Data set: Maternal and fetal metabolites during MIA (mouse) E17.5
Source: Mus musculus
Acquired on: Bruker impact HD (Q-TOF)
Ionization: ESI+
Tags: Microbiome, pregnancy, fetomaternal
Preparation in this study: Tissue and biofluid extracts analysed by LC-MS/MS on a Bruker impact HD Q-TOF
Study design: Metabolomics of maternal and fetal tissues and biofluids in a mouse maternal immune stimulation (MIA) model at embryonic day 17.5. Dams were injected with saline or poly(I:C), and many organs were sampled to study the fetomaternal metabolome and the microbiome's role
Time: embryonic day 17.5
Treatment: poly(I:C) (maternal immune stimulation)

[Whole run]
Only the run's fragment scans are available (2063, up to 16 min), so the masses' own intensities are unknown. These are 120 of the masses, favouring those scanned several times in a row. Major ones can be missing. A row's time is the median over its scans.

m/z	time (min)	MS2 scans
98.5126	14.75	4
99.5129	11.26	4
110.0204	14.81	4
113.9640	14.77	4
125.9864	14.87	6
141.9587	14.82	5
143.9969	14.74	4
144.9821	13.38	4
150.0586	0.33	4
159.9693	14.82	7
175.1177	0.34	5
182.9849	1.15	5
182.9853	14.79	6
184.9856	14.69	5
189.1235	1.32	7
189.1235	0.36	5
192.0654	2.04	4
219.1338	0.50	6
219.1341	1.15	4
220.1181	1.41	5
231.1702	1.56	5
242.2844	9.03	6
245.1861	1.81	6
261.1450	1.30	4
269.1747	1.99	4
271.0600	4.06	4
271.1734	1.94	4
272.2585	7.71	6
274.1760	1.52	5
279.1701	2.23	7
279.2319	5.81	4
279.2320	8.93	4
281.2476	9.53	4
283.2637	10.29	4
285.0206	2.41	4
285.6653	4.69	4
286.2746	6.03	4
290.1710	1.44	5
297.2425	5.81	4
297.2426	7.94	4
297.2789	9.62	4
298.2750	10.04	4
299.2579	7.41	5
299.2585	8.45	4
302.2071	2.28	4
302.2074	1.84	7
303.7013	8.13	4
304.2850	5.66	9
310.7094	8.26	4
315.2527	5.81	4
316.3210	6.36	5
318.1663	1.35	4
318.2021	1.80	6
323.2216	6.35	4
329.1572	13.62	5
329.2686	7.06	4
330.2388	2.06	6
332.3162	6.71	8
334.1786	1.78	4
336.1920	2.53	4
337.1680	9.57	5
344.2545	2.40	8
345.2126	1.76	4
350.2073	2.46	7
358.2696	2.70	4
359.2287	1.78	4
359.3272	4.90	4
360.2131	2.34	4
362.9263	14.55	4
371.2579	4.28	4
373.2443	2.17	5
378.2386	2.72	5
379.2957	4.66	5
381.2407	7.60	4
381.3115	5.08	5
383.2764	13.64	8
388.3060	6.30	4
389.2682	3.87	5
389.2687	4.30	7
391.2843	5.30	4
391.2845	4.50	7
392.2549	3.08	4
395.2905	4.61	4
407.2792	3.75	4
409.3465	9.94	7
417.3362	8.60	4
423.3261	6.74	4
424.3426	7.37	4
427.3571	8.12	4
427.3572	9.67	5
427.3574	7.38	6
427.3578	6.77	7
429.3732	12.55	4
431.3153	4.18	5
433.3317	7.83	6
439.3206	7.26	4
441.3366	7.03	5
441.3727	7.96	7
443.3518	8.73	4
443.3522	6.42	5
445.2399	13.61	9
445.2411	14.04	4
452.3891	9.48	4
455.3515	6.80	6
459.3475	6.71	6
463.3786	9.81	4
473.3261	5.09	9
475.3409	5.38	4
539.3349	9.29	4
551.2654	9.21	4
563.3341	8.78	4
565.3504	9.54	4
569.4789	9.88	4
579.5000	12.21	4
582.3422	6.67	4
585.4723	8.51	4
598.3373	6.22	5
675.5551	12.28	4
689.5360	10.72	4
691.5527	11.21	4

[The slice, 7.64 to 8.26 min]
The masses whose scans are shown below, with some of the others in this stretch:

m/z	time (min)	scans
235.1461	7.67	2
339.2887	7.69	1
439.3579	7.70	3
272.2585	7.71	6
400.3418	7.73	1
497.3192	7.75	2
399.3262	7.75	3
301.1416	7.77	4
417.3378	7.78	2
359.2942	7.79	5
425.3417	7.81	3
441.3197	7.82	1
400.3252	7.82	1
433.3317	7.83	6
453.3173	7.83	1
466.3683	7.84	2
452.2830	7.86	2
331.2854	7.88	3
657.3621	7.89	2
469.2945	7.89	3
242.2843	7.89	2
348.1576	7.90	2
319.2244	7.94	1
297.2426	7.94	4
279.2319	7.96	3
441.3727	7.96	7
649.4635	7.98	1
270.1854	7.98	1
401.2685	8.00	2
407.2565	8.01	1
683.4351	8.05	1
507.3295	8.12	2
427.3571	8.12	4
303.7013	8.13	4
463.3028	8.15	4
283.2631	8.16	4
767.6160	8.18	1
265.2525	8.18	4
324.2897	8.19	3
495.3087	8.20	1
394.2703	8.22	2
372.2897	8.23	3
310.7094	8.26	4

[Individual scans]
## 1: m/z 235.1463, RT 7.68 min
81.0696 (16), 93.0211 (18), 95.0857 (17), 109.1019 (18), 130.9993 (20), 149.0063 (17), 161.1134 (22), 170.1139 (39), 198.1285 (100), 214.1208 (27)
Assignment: By mass alone: 109.1019 C8H13+, 95.0857 C7H11+. No formula scored well. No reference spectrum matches.

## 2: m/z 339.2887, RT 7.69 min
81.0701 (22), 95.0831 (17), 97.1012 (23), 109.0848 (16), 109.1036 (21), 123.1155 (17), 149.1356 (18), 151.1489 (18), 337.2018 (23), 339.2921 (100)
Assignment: Assigned ions: 151.1489 C11H19+, 97.1012 C7H13+, 81.0701 C6H9+. The ion is C21H39O3+.

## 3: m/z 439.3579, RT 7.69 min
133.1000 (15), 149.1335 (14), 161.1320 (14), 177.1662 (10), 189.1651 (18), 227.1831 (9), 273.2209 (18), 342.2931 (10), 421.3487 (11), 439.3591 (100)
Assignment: Peaks explained: 273.2209 C19H29O+, 189.1651 C14H21+, 133.1000 C10H13+. The ion is C30H47O2+.

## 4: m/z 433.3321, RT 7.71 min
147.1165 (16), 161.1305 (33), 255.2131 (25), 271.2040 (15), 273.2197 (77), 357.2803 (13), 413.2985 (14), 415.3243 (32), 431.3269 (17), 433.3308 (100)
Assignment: Fragments: 415.3243 C27H43O3+, 273.2197 C19H29O+. The ion is C27H45O4+.
Structure candidates for C27H44O4 [M+H]+, most likely first:
- CC1COC(C2(O)OC3CC4C5CCC6CC(O)CCC6(C)C5CCC4(C)C3C2C)C1, p=0.15
- CC1COC2(OC3CC4C5CCC6CC(O)CCC6(C)C5CCC4(C)C3C2C)C1CO, p=0.12
- CC1COC2(OC3CC4C5CCC6CC(O)CCC6(C)C5CCC4(C)C3C2C)C(O)C1, p=0.05
- other, p=0.68

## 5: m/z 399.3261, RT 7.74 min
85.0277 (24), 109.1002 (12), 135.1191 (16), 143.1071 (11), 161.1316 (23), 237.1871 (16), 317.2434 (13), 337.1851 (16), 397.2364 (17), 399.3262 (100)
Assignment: Assigned product ions: 237.1871 C15H25O2+, 161.1316 C12H17+, 109.1002 C8H13+, 85.0277 C4H5O2+. Best ion formula, uncertain: C27H43O2+.

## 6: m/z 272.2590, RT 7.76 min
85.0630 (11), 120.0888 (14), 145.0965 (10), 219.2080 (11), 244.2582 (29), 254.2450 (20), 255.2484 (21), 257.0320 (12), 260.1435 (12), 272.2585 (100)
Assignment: Best ion formula, uncertain: C16H34NO2+.

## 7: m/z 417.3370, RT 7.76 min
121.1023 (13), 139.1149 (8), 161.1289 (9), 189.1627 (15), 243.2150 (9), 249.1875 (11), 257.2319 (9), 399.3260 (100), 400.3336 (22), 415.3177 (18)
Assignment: Peaks explained: 399.3260 C27H43O2+, 189.1627 C14H21+, 121.1023 C9H13+. The ion is C27H45O3+.

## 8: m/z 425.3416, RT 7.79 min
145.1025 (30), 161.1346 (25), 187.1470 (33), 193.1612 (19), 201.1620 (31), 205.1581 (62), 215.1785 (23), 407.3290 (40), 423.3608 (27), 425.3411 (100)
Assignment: The ion is C29H45O2+.

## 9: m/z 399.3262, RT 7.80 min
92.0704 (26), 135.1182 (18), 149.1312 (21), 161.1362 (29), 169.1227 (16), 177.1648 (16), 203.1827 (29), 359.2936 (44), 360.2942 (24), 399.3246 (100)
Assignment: Assigned product ions: 359.2936 C24H39O2+, 177.1648 C13H21+, 169.1227 C10H17O2+, 135.1182 C10H15+. Best ion formula, uncertain: C27H43O2+.

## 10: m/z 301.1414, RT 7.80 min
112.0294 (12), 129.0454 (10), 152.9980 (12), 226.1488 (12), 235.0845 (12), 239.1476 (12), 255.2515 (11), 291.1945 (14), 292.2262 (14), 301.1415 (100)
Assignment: Best ion formula, uncertain: C16H22NaO4+. This ion alone may not settle the call.

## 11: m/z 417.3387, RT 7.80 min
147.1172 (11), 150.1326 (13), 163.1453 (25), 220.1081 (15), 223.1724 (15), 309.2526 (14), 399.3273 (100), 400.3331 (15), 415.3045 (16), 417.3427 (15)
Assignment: Losses from the precursor: H2O to 399.3273. Fragments: 399.3273 C27H43O2+, 147.1172 C11H15+. Best ion formula, uncertain: C27H45O3+.

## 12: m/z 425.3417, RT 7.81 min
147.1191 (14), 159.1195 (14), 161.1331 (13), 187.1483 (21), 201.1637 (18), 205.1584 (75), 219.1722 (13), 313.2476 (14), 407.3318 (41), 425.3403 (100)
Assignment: Losses from the precursor: H2O to 407.3318. Peaks explained: 407.3318 C29H43O+, 205.1584 C14H21O+, 187.1483 C14H19+. Likely formula C29H44O2 ([M+H]+, ion C29H45O2+).

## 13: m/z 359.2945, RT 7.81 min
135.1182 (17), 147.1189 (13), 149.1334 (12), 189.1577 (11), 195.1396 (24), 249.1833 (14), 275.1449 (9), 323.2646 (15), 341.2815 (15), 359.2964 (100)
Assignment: Fragments: 341.2815 C24H37O+, 249.1833 C16H25O2+, 195.1396 C12H19O2+, 135.1182 C10H15+. The ion is C24H39O2+.

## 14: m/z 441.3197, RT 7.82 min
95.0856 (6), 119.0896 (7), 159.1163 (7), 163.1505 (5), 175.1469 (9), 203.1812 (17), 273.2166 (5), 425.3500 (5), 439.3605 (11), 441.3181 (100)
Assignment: By mass alone: 95.0856 C7H11+. No formula scored well. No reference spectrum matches.

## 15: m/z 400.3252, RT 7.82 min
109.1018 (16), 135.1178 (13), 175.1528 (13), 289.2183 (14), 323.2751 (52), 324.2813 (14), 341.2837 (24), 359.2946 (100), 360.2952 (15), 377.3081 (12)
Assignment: By mass alone: 135.1178 C10H15+, 109.1018 C8H13+. No formula scored well. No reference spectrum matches.

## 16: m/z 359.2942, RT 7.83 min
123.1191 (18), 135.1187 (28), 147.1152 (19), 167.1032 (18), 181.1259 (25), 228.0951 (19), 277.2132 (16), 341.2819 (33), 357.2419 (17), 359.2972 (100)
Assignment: Losses from the precursor: H2O to 341.2819. The ion is C24H39O2+. Much of the strong signal is not assigned to this ion.

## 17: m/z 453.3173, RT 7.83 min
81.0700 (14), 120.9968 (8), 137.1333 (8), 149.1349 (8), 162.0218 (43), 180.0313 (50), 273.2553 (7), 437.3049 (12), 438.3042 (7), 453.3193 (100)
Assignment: Losses from the precursor: C6H12O6 to 273.2553. By mass alone: 137.1333 C10H17+, 81.0700 C6H9+. No formula scored well. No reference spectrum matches.

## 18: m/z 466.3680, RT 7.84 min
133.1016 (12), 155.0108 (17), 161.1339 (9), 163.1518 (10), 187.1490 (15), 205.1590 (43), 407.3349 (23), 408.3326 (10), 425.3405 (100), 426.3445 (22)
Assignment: Best ion formula, uncertain: C31H48NO2+. This ion alone may not settle the call.

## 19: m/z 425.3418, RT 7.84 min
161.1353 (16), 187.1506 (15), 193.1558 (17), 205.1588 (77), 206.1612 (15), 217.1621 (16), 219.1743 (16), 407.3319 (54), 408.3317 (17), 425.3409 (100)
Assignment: Losses from the precursor: H2O to 407.3319. Peaks explained: 407.3319 C29H43O+, 205.1588 C14H21O+. Likely formula C29H44O2 ([M+H]+, ion C29H45O2+). Likely class: Prenol lipids.

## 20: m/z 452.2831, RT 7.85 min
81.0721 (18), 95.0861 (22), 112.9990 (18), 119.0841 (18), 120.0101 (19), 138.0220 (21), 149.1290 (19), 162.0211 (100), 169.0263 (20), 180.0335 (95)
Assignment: Assigned product ions: 180.0335 C5H10NO4S+, 162.0211 C5H8NO3S+, 138.0220 C3H8NO3S+, 120.0101 C3H6NO2S+, 95.0861 C7H11+. Best ion formula, uncertain: C25H42NO4S+.
Structure candidates for C25H41NO4S [M+H]+, most likely first:
- CC(=O)NC(CS(=O)CC=C(C)CCC=C(C)CCC=C(C)CCC=C(C)C)C(=O)O, p=0.15
- other, p=0.85

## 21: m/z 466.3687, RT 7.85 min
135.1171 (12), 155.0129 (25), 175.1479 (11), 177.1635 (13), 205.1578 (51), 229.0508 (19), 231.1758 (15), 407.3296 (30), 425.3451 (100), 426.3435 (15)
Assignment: Best ion formula, uncertain: C31H48NO2+. This ion alone may not settle the call.

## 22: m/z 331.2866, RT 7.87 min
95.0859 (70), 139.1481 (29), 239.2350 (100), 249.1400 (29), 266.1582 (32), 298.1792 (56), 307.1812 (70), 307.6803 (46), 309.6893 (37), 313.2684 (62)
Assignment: The ion is C19H39O4+. This scan alone may not settle the call. Much of the strong signal is not assigned to this ion.

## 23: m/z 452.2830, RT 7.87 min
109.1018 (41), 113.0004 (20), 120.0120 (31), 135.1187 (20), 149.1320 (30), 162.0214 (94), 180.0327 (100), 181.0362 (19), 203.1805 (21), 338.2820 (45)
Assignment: Fragments: 180.0327 C5H10NO4S+, 162.0214 C5H8NO3S+, 109.1018 C8H13+. Best ion formula, uncertain: C25H42NO4S+.
Structure candidates for C25H41NO4S [M+H]+, most likely first:
- CC(=O)NC(CS(=O)CC=C(C)CCC=C(C)CCC=C(C)CCC=C(C)C)C(=O)O, p=0.19
- other, p=0.81

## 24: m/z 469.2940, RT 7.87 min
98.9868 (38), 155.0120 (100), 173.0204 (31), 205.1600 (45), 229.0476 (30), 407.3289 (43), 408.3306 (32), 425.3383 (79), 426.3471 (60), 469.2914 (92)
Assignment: The ion is C22H46O8P+. This scan alone may not settle the call.

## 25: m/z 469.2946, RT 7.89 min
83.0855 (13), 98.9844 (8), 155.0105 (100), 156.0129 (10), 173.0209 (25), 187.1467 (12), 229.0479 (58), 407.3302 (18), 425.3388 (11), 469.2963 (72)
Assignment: Likely the lipid LPG O-16:1 (C22H45O8P, [M+H]+). This scan alone may not settle the call.

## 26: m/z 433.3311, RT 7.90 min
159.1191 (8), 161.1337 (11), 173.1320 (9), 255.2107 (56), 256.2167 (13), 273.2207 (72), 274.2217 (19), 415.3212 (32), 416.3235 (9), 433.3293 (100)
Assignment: Peaks explained: 415.3212 C27H43O3+, 273.2207 C19H29O+, 255.2107 C19H27+. The ion is C27H45O4+.

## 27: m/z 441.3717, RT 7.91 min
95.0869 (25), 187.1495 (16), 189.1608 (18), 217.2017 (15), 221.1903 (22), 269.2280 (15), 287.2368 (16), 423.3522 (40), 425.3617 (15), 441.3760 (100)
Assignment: Fragment formulas: 287.2368 C20H31O+, 269.2280 C20H29+, 221.1903 C15H25O+, 187.1495 C14H19+, 95.0869 C7H11+. Best ion formula, uncertain: C30H49O2+.

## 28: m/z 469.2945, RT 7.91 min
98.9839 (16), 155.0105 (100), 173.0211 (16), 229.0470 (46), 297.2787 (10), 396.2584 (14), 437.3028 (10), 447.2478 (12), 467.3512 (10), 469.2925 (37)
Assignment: Likely the lipid LPG O-16:1 (C22H45O8P, [M+H]+). This scan alone may not settle the call.

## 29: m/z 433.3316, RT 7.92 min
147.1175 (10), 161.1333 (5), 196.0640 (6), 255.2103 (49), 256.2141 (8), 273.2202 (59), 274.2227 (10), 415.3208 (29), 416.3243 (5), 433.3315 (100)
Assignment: Peaks explained: 415.3208 C27H43O3+, 273.2202 C19H29O+, 255.2103 C19H27+, 161.1333 C12H17+, 147.1175 C11H15+. Likely formula C27H44O4 ([M+H]+, ion C27H45O4+).

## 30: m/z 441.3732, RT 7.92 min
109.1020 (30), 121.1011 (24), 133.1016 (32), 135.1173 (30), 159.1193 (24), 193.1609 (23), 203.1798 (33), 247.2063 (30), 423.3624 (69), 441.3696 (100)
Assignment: The ion is C30H49O2+.

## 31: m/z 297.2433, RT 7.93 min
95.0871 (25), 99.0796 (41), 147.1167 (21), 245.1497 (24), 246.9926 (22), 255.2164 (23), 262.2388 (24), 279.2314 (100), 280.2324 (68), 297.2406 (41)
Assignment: Losses from the precursor: H2O to 279.2314. Fragments: 279.2314 C18H31O2+, 147.1167 C11H15+, 99.0796 C6H11O+. The ion is C18H33O3+. Much of the strong signal is not assigned to this ion.

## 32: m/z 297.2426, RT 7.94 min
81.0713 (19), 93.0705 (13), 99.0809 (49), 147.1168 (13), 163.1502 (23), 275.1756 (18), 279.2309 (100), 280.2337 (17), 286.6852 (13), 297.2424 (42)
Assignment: Assigned ions: 279.2309 C18H31O2+, 99.0809 C6H11O+. The ion is C18H33O3+.

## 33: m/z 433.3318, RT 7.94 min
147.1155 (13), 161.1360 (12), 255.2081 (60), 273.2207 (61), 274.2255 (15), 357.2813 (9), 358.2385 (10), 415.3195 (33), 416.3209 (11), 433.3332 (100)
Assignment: Losses from the precursor: H2O to 415.3195. The ion is C27H45O4+. This scan alone may not settle the call.

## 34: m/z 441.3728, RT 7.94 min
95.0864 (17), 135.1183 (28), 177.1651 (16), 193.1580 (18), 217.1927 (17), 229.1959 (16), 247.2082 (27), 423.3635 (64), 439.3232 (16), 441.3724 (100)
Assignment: The ion is C30H49O2+. Likely class: Prenol lipids.
Structure candidates, most likely first:
- soyasapogenol B, CC1(C)CC(O)C2(C)CCC3(C)C(=CCC4C5(C)CCC(O)C(C)(CO)C5CCC43C)C2C1 as [M+H-H2O]+, p=0.10
- Soyaspongenol C, CC1(C)C=CC2(C)CCC3(C)C(=CCC4C5(C)CCC(O)C(C)(CO)C5CCC43C)C2C1 as [M+H]+, p=0.06
- other, p=0.84

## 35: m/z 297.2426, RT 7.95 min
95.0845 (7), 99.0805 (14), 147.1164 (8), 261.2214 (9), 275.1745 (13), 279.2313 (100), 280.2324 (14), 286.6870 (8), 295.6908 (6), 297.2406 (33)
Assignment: Losses from the precursor: H2O to 279.2313. Fragment formulas: 279.2313 C18H31O2+, 261.2214 C18H29O+, 147.1164 C11H15+, 99.0805 C6H11O+. Likely formula C18H32O3 ([M+H]+, ion C18H33O3+).

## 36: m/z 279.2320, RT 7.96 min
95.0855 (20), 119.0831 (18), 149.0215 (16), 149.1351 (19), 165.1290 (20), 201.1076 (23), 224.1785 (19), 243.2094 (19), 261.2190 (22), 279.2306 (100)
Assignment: Losses from the precursor: 2 H2O to 243.2094. The ion is C18H31O2+. Much of the strong signal is not assigned to this ion.

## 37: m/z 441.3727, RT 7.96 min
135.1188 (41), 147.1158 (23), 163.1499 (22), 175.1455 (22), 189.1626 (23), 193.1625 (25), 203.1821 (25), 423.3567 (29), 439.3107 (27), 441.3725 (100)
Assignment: Fragment formulas: 189.1626 C14H21+, 147.1158 C11H15+. The ion is C30H49O2+.

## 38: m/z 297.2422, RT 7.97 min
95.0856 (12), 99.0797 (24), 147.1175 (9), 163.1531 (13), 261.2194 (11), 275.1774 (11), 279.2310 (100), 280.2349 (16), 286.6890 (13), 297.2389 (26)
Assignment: Fragment formulas: 279.2310 C18H31O2+, 99.0797 C6H11O+. The ion is C18H33O3+.

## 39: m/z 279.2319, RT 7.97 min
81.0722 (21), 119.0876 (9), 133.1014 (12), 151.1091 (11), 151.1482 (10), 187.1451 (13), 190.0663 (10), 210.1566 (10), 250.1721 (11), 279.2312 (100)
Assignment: Peaks explained: 151.1482 C11H19+, 133.1014 C10H13+. Best ion formula, uncertain: C18H31O2+.

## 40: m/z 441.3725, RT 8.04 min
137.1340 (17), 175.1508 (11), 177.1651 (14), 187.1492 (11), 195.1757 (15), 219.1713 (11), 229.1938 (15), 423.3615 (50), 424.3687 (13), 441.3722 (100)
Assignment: Assigned product ions: 423.3615 C30H47O+, 229.1938 C17H25+, 195.1757 C13H23O+, 177.1651 C13H21+. The ion is C30H49O2+.

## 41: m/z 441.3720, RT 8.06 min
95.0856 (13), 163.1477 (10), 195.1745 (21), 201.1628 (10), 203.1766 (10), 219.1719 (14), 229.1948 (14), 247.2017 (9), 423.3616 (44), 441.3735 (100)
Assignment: Fragments: 423.3616 C30H47O+, 195.1745 C13H23O+. The ion is C30H49O2+.
Structure candidates for C30H48O2 [M+H]+, most likely first:
- Soyaspongenol C, CC1(C)C=CC2(C)CCC3(C)C(=CCC4C5(C)CCC(O)C(C)(CO)C5CCC43C)C2C1, p=0.14
- other, p=0.86

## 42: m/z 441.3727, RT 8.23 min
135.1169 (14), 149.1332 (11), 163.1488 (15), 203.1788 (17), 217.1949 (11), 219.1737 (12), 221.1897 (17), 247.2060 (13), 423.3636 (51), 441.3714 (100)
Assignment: Peaks explained: 423.3636 C30H47O+, 221.1897 C15H25O+, 203.1788 C15H23+. The ion is C30H49O2+.

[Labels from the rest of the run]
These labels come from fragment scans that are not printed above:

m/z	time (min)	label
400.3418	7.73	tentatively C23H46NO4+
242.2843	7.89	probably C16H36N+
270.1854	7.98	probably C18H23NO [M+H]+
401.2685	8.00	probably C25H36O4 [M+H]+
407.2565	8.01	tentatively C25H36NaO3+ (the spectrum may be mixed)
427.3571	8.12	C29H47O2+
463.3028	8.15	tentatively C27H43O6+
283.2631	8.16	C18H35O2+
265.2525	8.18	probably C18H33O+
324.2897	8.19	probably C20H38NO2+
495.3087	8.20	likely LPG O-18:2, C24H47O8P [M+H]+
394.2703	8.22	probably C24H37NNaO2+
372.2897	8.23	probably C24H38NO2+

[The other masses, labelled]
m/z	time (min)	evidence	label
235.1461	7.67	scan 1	not assigned
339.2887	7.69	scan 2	probably C21H39O3+
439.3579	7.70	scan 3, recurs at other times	C30H47O2+ (perhaps background, or a peak's tail)
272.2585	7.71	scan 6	tentatively C16H34NO2+
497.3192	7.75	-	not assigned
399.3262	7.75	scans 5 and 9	tentatively C27H43O2+
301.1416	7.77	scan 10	tentatively C16H22NaO4+
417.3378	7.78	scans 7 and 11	C27H45O3+
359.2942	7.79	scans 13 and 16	probably C24H39O2+
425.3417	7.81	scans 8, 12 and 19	probably C29H44O2 [M+H]+
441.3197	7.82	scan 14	not assigned
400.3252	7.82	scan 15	not assigned
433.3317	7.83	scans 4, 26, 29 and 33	probably C27H44O4 [M+H]+
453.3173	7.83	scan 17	not assigned
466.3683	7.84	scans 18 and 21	tentatively C31H48NO2+
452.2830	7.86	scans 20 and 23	tentatively C25H42NO4S+
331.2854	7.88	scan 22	probably C19H39O4+ (the spectrum may be mixed)
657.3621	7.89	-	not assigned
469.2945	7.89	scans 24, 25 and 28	likely LPG O-16:1, C22H45O8P [M+H]+
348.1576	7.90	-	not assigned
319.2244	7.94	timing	probably [M+Na]+ of the molecule that gives 297.2426 (C18H32O3)
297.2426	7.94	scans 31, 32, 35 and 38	probably C18H32O3 [M+H]+
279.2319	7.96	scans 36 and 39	probably C18H31O2+ (the spectrum may be mixed)
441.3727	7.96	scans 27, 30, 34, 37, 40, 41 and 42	tentatively C30H49O2+
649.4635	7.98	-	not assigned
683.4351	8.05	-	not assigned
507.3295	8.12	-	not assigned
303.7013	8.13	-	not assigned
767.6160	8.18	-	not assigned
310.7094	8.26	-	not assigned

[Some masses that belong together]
- At 7.94 min, 2 masses probably come from one molecule, C18H32O3: 297.2426 [M+H]+ and 319.2244 [M+Na]+.